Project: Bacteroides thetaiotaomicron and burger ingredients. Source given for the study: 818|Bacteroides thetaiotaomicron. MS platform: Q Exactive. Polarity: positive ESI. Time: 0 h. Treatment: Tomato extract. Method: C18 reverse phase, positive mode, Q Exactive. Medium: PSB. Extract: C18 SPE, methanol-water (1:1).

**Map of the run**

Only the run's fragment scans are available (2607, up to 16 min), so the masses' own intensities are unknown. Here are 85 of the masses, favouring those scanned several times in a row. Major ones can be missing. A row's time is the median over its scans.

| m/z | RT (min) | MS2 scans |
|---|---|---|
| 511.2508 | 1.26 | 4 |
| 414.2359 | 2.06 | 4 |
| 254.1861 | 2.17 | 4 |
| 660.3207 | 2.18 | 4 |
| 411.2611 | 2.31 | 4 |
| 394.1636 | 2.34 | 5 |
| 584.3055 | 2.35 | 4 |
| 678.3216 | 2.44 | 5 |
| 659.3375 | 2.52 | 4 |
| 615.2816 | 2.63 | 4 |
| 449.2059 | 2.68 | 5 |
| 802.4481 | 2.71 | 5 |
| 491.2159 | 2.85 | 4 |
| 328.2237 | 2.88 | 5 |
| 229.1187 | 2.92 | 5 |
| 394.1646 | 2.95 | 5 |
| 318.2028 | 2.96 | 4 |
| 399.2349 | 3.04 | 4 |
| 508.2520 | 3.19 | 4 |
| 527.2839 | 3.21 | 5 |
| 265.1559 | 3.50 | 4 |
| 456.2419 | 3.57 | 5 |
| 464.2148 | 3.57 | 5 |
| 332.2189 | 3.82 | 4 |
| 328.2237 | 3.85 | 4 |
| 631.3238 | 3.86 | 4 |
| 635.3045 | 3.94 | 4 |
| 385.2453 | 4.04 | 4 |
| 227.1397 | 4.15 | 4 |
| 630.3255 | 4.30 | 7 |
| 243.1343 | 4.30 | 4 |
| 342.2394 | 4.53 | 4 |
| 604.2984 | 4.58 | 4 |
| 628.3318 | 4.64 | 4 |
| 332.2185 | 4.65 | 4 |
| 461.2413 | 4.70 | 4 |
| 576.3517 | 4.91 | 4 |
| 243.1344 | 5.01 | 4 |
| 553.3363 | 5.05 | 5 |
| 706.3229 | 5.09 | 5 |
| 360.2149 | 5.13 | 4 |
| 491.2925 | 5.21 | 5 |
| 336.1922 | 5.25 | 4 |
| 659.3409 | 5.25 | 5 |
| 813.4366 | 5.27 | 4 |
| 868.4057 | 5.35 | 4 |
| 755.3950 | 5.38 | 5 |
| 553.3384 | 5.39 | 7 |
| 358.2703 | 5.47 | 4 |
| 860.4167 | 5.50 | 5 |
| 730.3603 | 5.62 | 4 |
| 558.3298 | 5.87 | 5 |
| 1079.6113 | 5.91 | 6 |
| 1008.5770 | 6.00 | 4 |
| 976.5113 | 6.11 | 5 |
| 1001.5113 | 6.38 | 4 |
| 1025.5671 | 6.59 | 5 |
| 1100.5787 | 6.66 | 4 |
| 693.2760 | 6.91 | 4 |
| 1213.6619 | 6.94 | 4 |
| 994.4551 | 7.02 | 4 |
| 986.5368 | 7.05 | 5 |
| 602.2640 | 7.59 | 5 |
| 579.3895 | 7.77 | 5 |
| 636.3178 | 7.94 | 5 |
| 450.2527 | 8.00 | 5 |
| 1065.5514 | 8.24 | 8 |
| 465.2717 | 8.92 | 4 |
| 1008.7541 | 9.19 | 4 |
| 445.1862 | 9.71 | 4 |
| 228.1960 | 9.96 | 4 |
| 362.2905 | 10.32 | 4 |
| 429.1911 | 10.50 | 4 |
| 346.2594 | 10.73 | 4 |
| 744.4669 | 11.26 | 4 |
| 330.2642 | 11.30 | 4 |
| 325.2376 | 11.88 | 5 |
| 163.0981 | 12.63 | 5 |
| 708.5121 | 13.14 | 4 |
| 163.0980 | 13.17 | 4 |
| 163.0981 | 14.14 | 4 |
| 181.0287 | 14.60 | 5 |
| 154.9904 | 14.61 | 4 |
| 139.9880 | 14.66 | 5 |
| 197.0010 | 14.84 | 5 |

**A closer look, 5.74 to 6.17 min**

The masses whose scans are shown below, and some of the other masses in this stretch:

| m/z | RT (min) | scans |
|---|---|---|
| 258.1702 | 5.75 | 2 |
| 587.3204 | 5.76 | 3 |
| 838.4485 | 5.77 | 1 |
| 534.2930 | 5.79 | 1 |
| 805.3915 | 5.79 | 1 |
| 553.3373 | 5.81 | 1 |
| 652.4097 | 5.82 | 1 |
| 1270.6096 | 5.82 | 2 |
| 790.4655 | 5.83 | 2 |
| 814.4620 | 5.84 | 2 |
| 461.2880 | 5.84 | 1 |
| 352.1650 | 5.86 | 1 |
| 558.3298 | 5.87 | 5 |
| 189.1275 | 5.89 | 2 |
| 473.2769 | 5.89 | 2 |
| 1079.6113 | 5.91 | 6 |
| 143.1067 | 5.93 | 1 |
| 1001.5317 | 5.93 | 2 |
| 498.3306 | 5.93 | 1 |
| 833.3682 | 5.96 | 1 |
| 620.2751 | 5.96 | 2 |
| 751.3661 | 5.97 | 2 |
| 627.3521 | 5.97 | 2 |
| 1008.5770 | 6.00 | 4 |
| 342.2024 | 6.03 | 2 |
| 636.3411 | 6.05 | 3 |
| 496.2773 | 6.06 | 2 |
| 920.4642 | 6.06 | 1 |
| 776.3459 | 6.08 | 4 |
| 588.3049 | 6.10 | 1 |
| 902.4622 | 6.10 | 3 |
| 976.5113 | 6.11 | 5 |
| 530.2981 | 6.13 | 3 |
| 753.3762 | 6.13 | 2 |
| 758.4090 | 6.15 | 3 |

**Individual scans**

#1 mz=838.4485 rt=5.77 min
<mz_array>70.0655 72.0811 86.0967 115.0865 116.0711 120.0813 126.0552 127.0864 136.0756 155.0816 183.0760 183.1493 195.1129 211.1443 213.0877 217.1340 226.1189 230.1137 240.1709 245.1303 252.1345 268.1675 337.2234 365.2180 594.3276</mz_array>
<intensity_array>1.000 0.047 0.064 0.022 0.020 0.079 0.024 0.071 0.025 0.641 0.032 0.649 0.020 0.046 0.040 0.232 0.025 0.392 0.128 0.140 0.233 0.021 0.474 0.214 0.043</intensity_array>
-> [M+H]+ of C41H59N9O10; a weak lead is CCC(C)C(NC(=O)C1CCCN1C(=O)CNC(=O)C1CCCN1C(=O)C(Cc1ccccc1)NC(=O)C1CCCN1)C(=O)N1CCCC1C(=O)NC(CC(N)=O)C(=O)O or something close to it.
Candidates for C41H59N9O10 [M+H]+, with the chance of each: CCC(C)C(NC(=O)C1CCCN1C(=O)CNC(=O)C1CCCN1C(=O)C(Cc1ccccc1)NC(=O)C1CCCN1)C(=O)N1CCCC1C(=O)NC(CC(N)=O)C(=O)O, p=42%; CC(C)CC(NC(=O)C1CCCN1C(=O)CNC(=O)C1CCCN1C(=O)C(Cc1ccccc1)NC(=O)C1CCCN1)C(=O)N1CCCC1C(=O)NC(CC(N)=O)C(=O)O (in silico), p=3%; other, p=55%
Fragment ions: m/z 70.0655 C4H8N+; m/z 72.0811 C4H10N+; m/z 86.0967 C5H12N+; m/z 120.0813 C8H10N+; m/z 127.0864 C6H11N2O+; m/z 155.0816 C7H11N2O2+; m/z 183.1493 C10H19N2O+; m/z 211.1443 C11H19N2O2+; m/z 217.1340 C13H17N2O+; m/z 230.1137 C9H16N3O4+; m/z 240.1709 C12H22N3O2+; m/z 252.1345 C12H18N3O3+

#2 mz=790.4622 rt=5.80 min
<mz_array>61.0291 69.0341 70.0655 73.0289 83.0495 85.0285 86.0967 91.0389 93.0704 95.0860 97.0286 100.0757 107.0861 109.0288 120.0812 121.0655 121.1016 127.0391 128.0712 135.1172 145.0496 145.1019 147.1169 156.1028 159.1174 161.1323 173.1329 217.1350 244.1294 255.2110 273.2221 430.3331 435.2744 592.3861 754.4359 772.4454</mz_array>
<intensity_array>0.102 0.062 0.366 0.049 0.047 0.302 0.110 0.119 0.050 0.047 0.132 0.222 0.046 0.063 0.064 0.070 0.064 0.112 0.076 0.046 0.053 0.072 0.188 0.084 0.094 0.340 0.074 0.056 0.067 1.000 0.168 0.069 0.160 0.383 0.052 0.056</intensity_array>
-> Low-mass fragments fit 173.1329 C13H17+, 161.1323 C12H17+, 159.1174 C12H15+, 147.1169 C11H15+, 145.1019 C11H13+, 128.0712 C6H10NO2+, 127.0391 C6H7O3+, 121.1016 C9H13+, 121.0655 C8H9O+, 120.0812 C8H10N+, 109.0288 C6H5O2+, 100.0757 C5H10NO+, 97.0286 C5H5O2+, 93.0704 C7H9+, 91.0389 C3H7O3+, 86.0967 C5H12N+, 85.0285 C4H5O2+, 70.0655 C4H8N+, 69.0341 C4H5O+, 61.0291 C2H5O2+. No confident formula. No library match.

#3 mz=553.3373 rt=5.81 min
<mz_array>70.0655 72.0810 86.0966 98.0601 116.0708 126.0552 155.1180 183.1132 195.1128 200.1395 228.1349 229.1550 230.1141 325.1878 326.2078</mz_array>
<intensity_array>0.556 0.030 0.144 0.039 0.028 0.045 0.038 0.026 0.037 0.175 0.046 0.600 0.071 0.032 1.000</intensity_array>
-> [M+H]+ of C26H44N6O7; a weak lead is CCC(C)C(NC(=O)C(N)CC(N)=O)C(=O)N1CCCC1C(=O)N1CCCC1C(=O)NC(CC(C)C)C(=O)O or something close to it. This scan alone may not settle the call.
Candidates for C26H44N6O7 [M+H]+, with the chance of each: CCC(C)C(NC(=O)C(N)CC(N)=O)C(=O)N1CCCC1C(=O)N1CCCC1C(=O)NC(CC(C)C)C(=O)O, p=28%; CCC(C)C(NC(=O)C1CCCN1C(=O)C1CCCN1C(=O)C(NC(=O)C(N)CC(N)=O)C(C)CC)C(=O)O (in silico), p=8%; other, p=64%
Fragment ions: m/z 70.0655 C4H8N+; m/z 86.0966 C5H12N+; m/z 126.0552 C6H8NO2+; m/z 200.1395 C9H18N3O2+; m/z 228.1349 C10H18N3O3+; m/z 229.1550 C11H21N2O3+; m/z 230.1141 C9H16N3O4+; m/z 326.2078 C16H28N3O4+

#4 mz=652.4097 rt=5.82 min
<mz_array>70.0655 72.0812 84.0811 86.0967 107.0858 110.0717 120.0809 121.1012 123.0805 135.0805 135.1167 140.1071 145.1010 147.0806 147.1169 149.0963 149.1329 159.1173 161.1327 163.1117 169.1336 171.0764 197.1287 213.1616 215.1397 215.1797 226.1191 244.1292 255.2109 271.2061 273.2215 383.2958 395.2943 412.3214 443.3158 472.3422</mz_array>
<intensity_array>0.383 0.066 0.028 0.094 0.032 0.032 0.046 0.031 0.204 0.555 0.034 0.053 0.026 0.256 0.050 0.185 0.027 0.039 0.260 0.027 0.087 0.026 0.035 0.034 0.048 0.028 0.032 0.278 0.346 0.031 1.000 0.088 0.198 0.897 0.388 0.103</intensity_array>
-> Low-mass fragments fit 169.1336 C9H17N2O+, 161.1327 C12H17+, 149.0963 C10H13O+, 140.1071 C8H14NO+, 135.0805 C9H11O+, 123.0805 C8H11O+, 86.0967 C5H12N+, 72.0812 C4H10N+, 70.0655 C4H8N+. No confident formula. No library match.

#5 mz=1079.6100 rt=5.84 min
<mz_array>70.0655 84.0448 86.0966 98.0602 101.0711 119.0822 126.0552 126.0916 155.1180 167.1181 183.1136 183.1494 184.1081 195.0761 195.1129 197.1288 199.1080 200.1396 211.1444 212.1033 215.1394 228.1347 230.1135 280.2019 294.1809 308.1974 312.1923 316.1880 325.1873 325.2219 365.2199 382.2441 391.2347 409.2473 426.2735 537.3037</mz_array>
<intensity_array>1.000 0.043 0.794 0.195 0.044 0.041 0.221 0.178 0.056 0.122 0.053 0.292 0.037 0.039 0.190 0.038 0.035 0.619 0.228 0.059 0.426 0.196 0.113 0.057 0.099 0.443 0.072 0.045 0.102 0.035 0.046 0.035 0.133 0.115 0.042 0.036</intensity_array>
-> [M+H]+ of C49H82N12O15; a weak lead is CCC(C)C(NC(=O)C(N)CC(N)=O)C(=O)N1CCCC1C(=O)N1CCCC1C(=O)NC(CC(C)C)C(=O)NC(C(=O)NC(CCC(N)=O)C(=O)NC(C(=O)N1CCCC1C(=O)NC(C(=O)O)C(C)C)C(C)O)C(C)O or something close to it.
Candidates for C49H82N12O15 [M+H]+, with the chance of each: CCC(C)C(NC(=O)C(N)CC(N)=O)C(=O)N1CCCC1C(=O)N1CCCC1C(=O)NC(CC(C)C)C(=O)NC(C(=O)NC(CCC(N)=O)C(=O)NC(C(=O)N1CCCC1C(=O)NC(C(=O)O)C(C)C)C(C)O)C(C)O, p=25%; other, p=75%
Fragment ions: m/z 70.0655 C4H8N+; m/z 84.0448 C4H6NO+; m/z 86.0966 C5H12N+; m/z 98.0602 C5H8NO+; m/z 101.0711 C4H9N2O+; m/z 119.0822 C4H11N2O2+; m/z 126.0552 C6H8NO2+; m/z 126.0916 C7H12NO+; m/z 155.1180 C8H15N2O+; m/z 167.1181 C9H15N2O+; m/z 183.1136 C9H15N2O2+; m/z 183.1494 C10H19N2O+; m/z 195.1129 C10H15N2O2+; m/z 200.1396 C9H18N3O2+; m/z 211.1444 C11H19N2O2+; m/z 212.1033 C9H14N3O3+; m/z 215.1394 C10H19N2O3+; m/z 228.1347 C10H18N3O3+; m/z 230.1135 C9H16N3O4+; m/z 280.2019 C15H26N3O2+; m/z 294.1809 C15H24N3O3+; m/z 308.1974 C16H26N3O3+; m/z 409.2473 C21H29N8O+; m/z 426.2735 C21H32N9O+

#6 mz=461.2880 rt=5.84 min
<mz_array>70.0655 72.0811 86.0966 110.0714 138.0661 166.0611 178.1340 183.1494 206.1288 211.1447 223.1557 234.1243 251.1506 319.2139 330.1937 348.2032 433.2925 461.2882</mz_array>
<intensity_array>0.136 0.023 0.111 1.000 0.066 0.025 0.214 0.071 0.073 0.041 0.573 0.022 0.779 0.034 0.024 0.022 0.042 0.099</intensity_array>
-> Low-mass fragments fit 138.0661 C6H8N3O+, 110.0714 C5H8N3+, 86.0966 C5H12N+, 70.0655 C4H8N+. Candidate ion formulas, none certain: C23H37N6O4+ 0.22. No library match.

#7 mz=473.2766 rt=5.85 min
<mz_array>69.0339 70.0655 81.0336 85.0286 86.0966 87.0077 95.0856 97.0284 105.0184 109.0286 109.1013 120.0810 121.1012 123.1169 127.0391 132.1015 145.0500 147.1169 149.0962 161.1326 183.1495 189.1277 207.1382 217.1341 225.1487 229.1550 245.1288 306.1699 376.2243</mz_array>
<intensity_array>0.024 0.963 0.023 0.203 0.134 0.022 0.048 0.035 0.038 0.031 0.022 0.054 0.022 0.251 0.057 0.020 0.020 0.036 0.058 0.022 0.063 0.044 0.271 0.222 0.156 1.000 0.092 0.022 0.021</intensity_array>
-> Ion formula C25H37N4O5+; adduct and structure open. This scan alone may not settle the call.
Fragment ions: m/z 70.0655 C4H8N+; m/z 85.0286 C4H5O2+; m/z 86.0966 C5H12N+; m/z 95.0856 C7H11+; m/z 120.0810 C8H10N+; m/z 123.1169 C9H15+; m/z 127.0391 C6H7O3+; m/z 149.0962 C10H13O+; m/z 183.1495 C10H19N2O+; m/z 189.1277 C13H17O+; m/z 207.1382 C13H19O2+; m/z 217.1341 C13H17N2O+; m/z 225.1487 C13H21O3+; m/z 229.1550 C11H21N2O3+; m/z 245.1288 C14H17N2O2+

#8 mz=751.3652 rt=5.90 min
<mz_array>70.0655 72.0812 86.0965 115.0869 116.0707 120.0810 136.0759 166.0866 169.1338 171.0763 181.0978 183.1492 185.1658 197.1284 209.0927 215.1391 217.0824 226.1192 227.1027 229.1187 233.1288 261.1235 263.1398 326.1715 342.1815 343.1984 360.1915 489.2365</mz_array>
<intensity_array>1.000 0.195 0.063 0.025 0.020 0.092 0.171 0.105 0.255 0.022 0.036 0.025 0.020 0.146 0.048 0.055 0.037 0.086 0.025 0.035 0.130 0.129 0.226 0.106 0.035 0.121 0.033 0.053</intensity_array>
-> [M+H]+ of C38H50N6O10; a weak lead is CC(C)C(NC(=O)C1CCCN1C(=O)C(N)Cc1ccc(O)cc1)C(=O)NC(CCC(=O)O)C(=O)N1CCCC1C(=O)NC(Cc1ccccc1)C(=O)O or something close to it. Class: Carboxylic acids and derivatives.
Fragment ions: m/z 70.0655 C4H8N+; m/z 72.0812 C4H10N+; m/z 86.0965 C5H12N+; m/z 120.0810 C8H10N+; m/z 136.0759 C8H10NO+; m/z 166.0866 C9H12NO2+; m/z 169.1338 C9H17N2O+; m/z 197.1284 C10H17N2O2+; m/z 209.0927 C10H13N2O3+; m/z 215.1391 C10H19N2O3+; m/z 226.1192 C10H16N3O3+; m/z 233.1288 C13H17N2O2+; m/z 261.1235 C14H17N2O3+; m/z 263.1398 C14H19N2O3+; m/z 326.1715 C15H24N3O5+; m/z 343.1984 C15H27N4O5+

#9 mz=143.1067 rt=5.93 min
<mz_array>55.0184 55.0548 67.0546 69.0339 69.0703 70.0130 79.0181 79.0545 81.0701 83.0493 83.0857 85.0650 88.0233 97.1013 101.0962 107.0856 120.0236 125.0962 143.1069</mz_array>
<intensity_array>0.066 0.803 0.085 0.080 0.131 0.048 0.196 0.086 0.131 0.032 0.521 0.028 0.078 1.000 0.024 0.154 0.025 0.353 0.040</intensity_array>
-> Ion C8H15O2+, likely [M+H]+ of C8H14O2; structure open.
Candidates for C8H14O2 [M+H]+, with the chance of each: CCCC1CCCC(=O)O1, p=26%; gamma-Octanolactone, CCCCC1CCC(=O)O1, p=13%; 6,6-dimethyloxepan-2-one, CC1(C)CCCC(=O)OC1, p=3%; other, p=58%
Fragment ions: m/z 55.0184 C3H3O+ (C5H12O lost); m/z 55.0548 C4H7+ (C4H8O2 lost); m/z 67.0546 C5H7+ (C3H8O2 lost); m/z 69.0339 C4H5O+ (C4H10O lost); m/z 69.0703 C5H9+ (C3H6O2 lost); m/z 79.0545 C6H7+; m/z 81.0701 C6H9+ (C2H6O2 lost); m/z 83.0857 C6H11+ (C2H4O2 lost); m/z 97.1013 C7H13+ (CH2O2 lost); m/z 107.0856 C8H11+ (2 H2O lost); m/z 125.0962 C8H13O+ (H2O lost); m/z 143.1069 C8H15O2+ precursor

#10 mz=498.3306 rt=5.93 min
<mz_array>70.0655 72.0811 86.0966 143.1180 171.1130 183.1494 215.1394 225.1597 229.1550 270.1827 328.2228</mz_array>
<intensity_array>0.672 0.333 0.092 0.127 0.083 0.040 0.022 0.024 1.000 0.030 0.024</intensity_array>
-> [M+H]+ of C24H43N5O6; a weak lead is CCC(C)C(N)C(=O)NC(C(=O)N1CCCC1C(=O)NC(C(=O)NC(C)C(=O)O)C(C)C)C(C)C or something close to it.
Fragment ions: m/z 70.0655 C4H8N+; m/z 72.0811 C4H10N+; m/z 86.0966 C5H12N+; m/z 143.1180 C7H15N2O+; m/z 171.1130 C8H15N2O2+; m/z 183.1494 C10H19N2O+; m/z 229.1550 C11H21N2O3+

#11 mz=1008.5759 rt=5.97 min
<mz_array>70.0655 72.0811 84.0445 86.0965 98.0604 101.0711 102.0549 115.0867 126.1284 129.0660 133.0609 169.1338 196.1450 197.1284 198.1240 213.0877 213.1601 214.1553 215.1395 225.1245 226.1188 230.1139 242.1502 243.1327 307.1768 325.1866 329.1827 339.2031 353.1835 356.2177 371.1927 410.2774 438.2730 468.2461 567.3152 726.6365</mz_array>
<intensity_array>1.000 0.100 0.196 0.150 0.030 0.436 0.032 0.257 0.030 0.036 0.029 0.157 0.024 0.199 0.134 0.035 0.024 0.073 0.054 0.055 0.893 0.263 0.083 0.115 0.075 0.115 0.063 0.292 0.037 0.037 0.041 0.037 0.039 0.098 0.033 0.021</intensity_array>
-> Ion C46H78N11O14+, likely [M+H]+ of C46H77N11O14; structure open.
Candidates for C46H77N11O14 [M+H]+, with the chance of each: CCC(C)C(NC(=O)C(CCC(=O)O)NC(=O)C(CC(C)C)NC(=O)C(CCC(N)=O)NC(=O)C1CCCN1C(=O)C(N)C(C)C)C(=O)NC(C(=O)N1CCCC1C(=O)NC(CC(N)=O)C(=O)O)C(C)C, p=27%; other, p=73%
Fragment ions: m/z 70.0655 C4H8N+; m/z 72.0811 C4H10N+; m/z 84.0445 C4H6NO+; m/z 86.0965 C5H12N+; m/z 101.0711 C4H9N2O+; m/z 115.0867 C5H11N2O+; m/z 169.1338 C9H17N2O+; m/z 197.1284 C10H17N2O2+; m/z 198.1240 C9H16N3O2+; m/z 214.1553 C10H20N3O2+; m/z 215.1395 C10H19N2O3+; m/z 225.1245 C11H17N2O3+; m/z 226.1188 C10H16N3O3+; m/z 230.1139 C9H16N3O4+; m/z 242.1502 C11H20N3O3+; m/z 243.1327 C9H17N5O3+•; m/z 307.1768 C15H23N4O3+

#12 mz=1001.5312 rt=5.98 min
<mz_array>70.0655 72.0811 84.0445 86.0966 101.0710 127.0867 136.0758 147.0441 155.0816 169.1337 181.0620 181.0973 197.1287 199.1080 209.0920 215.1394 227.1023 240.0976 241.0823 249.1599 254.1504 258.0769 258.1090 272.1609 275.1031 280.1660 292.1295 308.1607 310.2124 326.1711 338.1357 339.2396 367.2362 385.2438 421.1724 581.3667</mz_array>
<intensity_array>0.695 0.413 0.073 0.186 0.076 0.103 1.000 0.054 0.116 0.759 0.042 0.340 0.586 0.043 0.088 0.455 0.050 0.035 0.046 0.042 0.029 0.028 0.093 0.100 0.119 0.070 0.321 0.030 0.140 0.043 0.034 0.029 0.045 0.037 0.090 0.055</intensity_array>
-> [M+H]+ of C47H72N10O14; probably CC(C)CC(NC(=O)C(NC(=O)C1CCCN1C(=O)C(CCC(=O)O)NC(=O)C(CCC(N)=O)NC(=O)C(N)Cc1ccc(O)cc1)C(C)C)C(=O)NCC(=O)N1CCCC1C(=O)NC(C(=O)O)C(C)C or a near isomer.
Fragment ions: m/z 70.0655 C4H8N+; m/z 72.0811 C4H10N+; m/z 84.0445 C4H6NO+; m/z 86.0966 C5H12N+; m/z 101.0710 C4H9N2O+; m/z 127.0867 C6H11N2O+; m/z 136.0758 C8H10NO+; m/z 147.0441 C9H7O2+; m/z 155.0816 C7H11N2O2+; m/z 169.1337 C9H17N2O+; m/z 181.0973 C9H13N2O2+; m/z 197.1287 C10H17N2O2+; m/z 199.1080 C9H15N2O3+; m/z 209.0920 C10H13N2O3+; m/z 215.1394 C10H19N2O3+; m/z 227.1023 C10H15N2O4+; m/z 241.0823 C10H13N2O5+; m/z 249.1599 C14H21N2O2+; m/z 258.1090 C10H16N3O5+; m/z 272.1609 C12H22N3O4+; m/z 275.1031 C14H15N2O4+; m/z 280.1660 C14H22N3O3+; m/z 292.1295 C14H18N3O4+; m/z 310.2124 C16H28N3O3+; m/z 326.1711 C15H24N3O5+; m/z 367.2362 C19H27N8+

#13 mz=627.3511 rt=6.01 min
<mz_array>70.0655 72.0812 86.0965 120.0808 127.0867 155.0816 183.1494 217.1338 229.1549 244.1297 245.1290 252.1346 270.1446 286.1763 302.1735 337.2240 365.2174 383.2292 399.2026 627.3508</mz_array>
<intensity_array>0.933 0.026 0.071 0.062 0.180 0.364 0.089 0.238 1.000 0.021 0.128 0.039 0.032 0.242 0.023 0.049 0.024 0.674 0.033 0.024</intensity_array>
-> [M+H]+ of C32H46N6O7; probably Isoleucine, L-prolyl-phenylalanyl-prolylglycyl-prolyl-, CCC(C)C(NC(=O)C1CCCN1C(=O)CNC(=O)C1CCCN1C(=O)C(Cc1ccccc1)NC(=O)C1CCCN1)C(=O)O or a near isomer.
Fragment ions: m/z 70.0655 C4H8N+; m/z 86.0965 C5H12N+; m/z 120.0808 C8H10N+; m/z 127.0867 C6H11N2O+; m/z 155.0816 C7H11N2O2+; m/z 183.1494 C10H19N2O+; m/z 217.1338 C13H17N2O+; m/z 229.1549 C11H21N2O3+; m/z 245.1290 C14H17N2O2+; m/z 286.1763 C13H24N3O4+; m/z 337.2240 C17H29N4O3+; m/z 383.2292 C18H31N4O5+; m/z 627.3508 C32H47N6O7+ precursor

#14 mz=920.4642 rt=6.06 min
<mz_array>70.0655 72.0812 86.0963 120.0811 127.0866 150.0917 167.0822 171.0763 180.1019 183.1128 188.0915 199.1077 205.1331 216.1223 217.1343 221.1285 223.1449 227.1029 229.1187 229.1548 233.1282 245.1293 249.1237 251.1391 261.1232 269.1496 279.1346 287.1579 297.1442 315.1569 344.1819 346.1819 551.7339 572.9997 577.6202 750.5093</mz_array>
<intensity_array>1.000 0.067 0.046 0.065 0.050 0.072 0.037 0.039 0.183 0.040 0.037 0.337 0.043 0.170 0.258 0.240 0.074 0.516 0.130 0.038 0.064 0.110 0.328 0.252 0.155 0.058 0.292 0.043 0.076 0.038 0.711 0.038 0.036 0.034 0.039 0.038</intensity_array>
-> Low-mass fragments fit 150.0917 C9H12NO+, 127.0866 C6H11N2O+, 120.0811 C8H10N+, 72.0812 C4H10N+, 70.0655 C4H8N+. No confident formula. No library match.

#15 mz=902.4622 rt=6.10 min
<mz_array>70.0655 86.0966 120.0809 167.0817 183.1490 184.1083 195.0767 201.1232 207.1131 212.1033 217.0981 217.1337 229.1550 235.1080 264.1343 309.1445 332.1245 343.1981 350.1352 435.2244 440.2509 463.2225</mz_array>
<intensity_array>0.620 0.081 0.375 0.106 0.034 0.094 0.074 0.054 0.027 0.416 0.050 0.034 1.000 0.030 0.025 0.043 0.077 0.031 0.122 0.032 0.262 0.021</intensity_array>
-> [M+H]+ of C42H63N9O13; a weak lead is CCC(C)C(NC(=O)C1CCCN1C(=O)C(CC(N)=O)NC(=O)C1CCCN1C(=O)C(NC(=O)C(CC(=O)O)NC(=O)C(CO)NC(=O)C(N)Cc1ccccc1)C(C)CC)C(=O)O or something close to it.
Candidates for C42H63N9O13 [M+H]+, with the chance of each: CCC(C)C(NC(=O)C1CCCN1C(=O)C(CC(N)=O)NC(=O)C1CCCN1C(=O)C(NC(=O)C(CC(=O)O)NC(=O)C(CO)NC(=O)C(N)Cc1ccccc1)C(C)CC)C(=O)O, p=28%; CCC(C)C(NC(=O)C(CC(=O)O)NC(=O)C(CO)NC(=O)C(N)Cc1ccccc1)C(=O)N1CCCC1C(=O)NC(CC(N)=O)C(=O)N1CCCC1C(=O)NC(CC(C)C)C(=O)O (in silico), p=3%; other, p=69%
Fragment ions: m/z 70.0655 C4H8N+; m/z 86.0966 C5H12N+; m/z 120.0809 C8H10N+; m/z 167.0817 C8H11N2O2+; m/z 184.1083 C8H14N3O2+; m/z 195.0767 C9H11N2O3+; m/z 201.1232 C9H17N2O3+; m/z 212.1033 C9H14N3O3+; m/z 217.0981 C12H13N2O2+; m/z 229.1550 C11H21N2O3+; m/z 309.1445 C15H21N2O5+

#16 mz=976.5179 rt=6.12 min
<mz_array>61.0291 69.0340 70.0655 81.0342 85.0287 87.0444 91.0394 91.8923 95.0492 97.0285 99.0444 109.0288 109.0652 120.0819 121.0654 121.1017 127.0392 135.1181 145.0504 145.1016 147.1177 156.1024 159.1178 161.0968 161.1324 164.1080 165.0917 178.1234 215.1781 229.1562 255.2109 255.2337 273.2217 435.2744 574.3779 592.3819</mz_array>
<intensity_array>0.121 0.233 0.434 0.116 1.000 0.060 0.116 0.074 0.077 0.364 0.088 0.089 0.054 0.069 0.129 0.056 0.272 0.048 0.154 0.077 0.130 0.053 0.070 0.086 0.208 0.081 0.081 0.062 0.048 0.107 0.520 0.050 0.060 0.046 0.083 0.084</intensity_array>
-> Ion formula C47H78NO20+; adduct and structure open.
Fragment ions: m/z 61.0291 C2H5O2+; m/z 69.0340 C4H5O+; m/z 81.0342 C5H5O+; m/z 85.0287 C4H5O2+; m/z 87.0444 C4H7O2+; m/z 91.0394 C3H7O3+; m/z 95.0492 C6H7O+; m/z 97.0285 C5H5O2+; m/z 99.0444 C5H7O2+; m/z 109.0288 C6H5O2+; m/z 109.0652 C7H9O+; m/z 121.0654 C8H9O+; m/z 121.1017 C9H13+; m/z 127.0392 C6H7O3+; m/z 145.0504 C6H9O4+; m/z 145.1016 C11H13+; m/z 147.1177 C11H15+; m/z 156.1024 C8H14NO2+; m/z 159.1178 C12H15+; m/z 161.0968 C11H13O+; m/z 161.1324 C12H17+; m/z 164.1080 C10H14NO+; m/z 165.0917 C10H13O2+; m/z 178.1234 C11H16NO+; m/z 255.2109 C19H27+; m/z 273.2217 C19H29O+; m/z 435.2744 C25H39O6+

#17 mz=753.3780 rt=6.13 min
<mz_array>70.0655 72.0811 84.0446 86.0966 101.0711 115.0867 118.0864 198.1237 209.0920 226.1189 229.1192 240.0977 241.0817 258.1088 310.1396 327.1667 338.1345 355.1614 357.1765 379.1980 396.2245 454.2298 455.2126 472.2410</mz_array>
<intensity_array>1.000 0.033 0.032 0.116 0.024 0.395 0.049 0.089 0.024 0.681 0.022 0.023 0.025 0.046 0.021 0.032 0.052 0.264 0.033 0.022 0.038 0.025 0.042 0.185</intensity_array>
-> Ion C33H53N8O12+, likely [M+H]+ of C33H52N8O12; structure open. Class: Polypeptides.
Candidates for C33H52N8O12 [M+H]+, with the chance of each: CC(C)CC(NC(=O)CNC(=O)C1CCC(=O)N1)C(=O)N1CCCC1C(=O)NC(CCC(N)=O)C(=O)NC(CCC(=O)O)C(=O)NC(C(=O)O)C(C)C (in silico), p=6%; CCC(C)C(NC(=O)CNC(=O)C1CCC(=O)N1)C(=O)N1CCCC1C(=O)NC(CCC(N)=O)C(=O)NC(CCC(=O)O)C(=O)NC(C(=O)O)C(C)C (in silico), p=4%; other, p=90%
Fragment ions: m/z 70.0655 C4H8N+; m/z 86.0966 C5H12N+; m/z 115.0867 C5H11N2O+; m/z 118.0864 C5H12NO2+; m/z 198.1237 C9H16N3O2+; m/z 226.1189 C10H16N3O3+; m/z 258.1088 C10H16N3O5+; m/z 338.1345 C15H20N3O6+

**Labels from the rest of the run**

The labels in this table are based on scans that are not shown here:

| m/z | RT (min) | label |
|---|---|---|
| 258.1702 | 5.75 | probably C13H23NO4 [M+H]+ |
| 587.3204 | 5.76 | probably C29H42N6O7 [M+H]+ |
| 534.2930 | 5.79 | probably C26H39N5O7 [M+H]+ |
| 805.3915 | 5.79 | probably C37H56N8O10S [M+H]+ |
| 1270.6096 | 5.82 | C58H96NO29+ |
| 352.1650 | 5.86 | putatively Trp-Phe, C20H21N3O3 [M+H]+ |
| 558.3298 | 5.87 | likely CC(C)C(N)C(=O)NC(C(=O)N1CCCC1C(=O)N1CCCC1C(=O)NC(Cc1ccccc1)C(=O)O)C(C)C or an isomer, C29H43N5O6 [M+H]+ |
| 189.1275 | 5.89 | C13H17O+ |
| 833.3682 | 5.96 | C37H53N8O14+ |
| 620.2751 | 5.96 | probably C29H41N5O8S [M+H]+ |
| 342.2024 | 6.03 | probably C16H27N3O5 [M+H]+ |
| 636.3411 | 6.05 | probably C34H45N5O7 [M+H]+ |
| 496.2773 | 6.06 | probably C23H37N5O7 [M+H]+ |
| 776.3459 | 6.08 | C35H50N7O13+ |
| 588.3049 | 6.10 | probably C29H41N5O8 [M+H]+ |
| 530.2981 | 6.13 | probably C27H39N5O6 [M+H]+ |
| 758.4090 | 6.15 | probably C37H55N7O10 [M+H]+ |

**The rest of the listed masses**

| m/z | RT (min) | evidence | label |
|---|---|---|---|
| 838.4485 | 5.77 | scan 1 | tentatively CCC(C)C(NC(=O)C1CCCN1C(=O)CNC(=O)C1CCCN1C(=O)C(Cc1ccccc1)NC(=O)C1CCCN1)C(=O)N1CCCC1C(=O)NC(CC(N)=O)C(=O)O or an isomer, C41H59N9O10 [M+H]+ |
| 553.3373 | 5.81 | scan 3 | tentatively CCC(C)C(NC(=O)C(N)CC(N)=O)C(=O)N1CCCC1C(=O)N1CCCC1C(=O)NC(CC(C)C)C(=O)O or an isomer, C26H44N6O7 [M+H]+ |
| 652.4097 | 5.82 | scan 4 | unknown |
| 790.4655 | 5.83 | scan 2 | unknown |
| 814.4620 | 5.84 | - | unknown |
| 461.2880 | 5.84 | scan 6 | unknown |
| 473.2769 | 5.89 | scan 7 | probably C25H37N4O5+ |
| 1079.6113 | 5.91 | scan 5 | tentatively CCC(C)C(NC(=O)C(N)CC(N)=O)C(=O)N1CCCC1C(=O)N1CCCC1C(=O)NC(CC(C)C)C(=O)NC(C(=O)NC(CCC(N)=O)C(=O)NC(C(=O)N1CCCC1C(=O)NC(C(=O)O)C(C)C)C(C)O)C(C)O or an isomer, C49H82N12O15 [M+H]+ |
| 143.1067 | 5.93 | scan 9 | probably C8H14O2 [M+H]+ |
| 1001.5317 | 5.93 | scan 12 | likely CC(C)CC(NC(=O)C(NC(=O)C1CCCN1C(=O)C(CCC(=O)O)NC(=O)C(CCC(N)=O)NC(=O)C(N)Cc1ccc(O)cc1)C(C)C)C(=O)NCC(=O)N1CCCC1C(=O)NC(C(=O)O)C(C)C or an isomer, C47H72N10O14 [M+H]+ |
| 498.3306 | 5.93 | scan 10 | tentatively CCC(C)C(N)C(=O)NC(C(=O)N1CCCC1C(=O)NC(C(=O)NC(C)C(=O)O)C(C)C)C(C)C or an isomer, C24H43N5O6 [M+H]+ |
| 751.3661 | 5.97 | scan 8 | tentatively CC(C)C(NC(=O)C1CCCN1C(=O)C(N)Cc1ccc(O)cc1)C(=O)NC(CCC(=O)O)C(=O)N1CCCC1C(=O)NC(Cc1ccccc1)C(=O)O or an isomer, C38H50N6O10 [M+H]+ |
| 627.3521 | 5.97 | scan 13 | likely Isoleucine, L-prolyl-phenylalanyl-prolylglycyl-prolyl- or an isomer, C32H46N6O7 [M+H]+ |
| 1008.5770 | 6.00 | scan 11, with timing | probably [2M+NH4]+ of the molecule that gives 496.2773 (C23H37N5O7) |
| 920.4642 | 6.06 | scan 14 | unknown |
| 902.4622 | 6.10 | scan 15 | tentatively CCC(C)C(NC(=O)C1CCCN1C(=O)C(CC(N)=O)NC(=O)C1CCCN1C(=O)C(NC(=O)C(CC(=O)O)NC(=O)C(CO)NC(=O)C(N)Cc1ccccc1)C(C)CC)C(=O)O or an isomer, C42H63N9O13 [M+H]+ |
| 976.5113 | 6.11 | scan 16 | C47H78NO20+ |
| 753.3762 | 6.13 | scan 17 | probably C33H52N8O12 [M+H]+ |

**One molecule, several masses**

- At 6.06 min, 2 masses probably come from one molecule, C23H37N5O7: 496.2773 [M+H]+ and 1008.5770 [2M+NH4]+.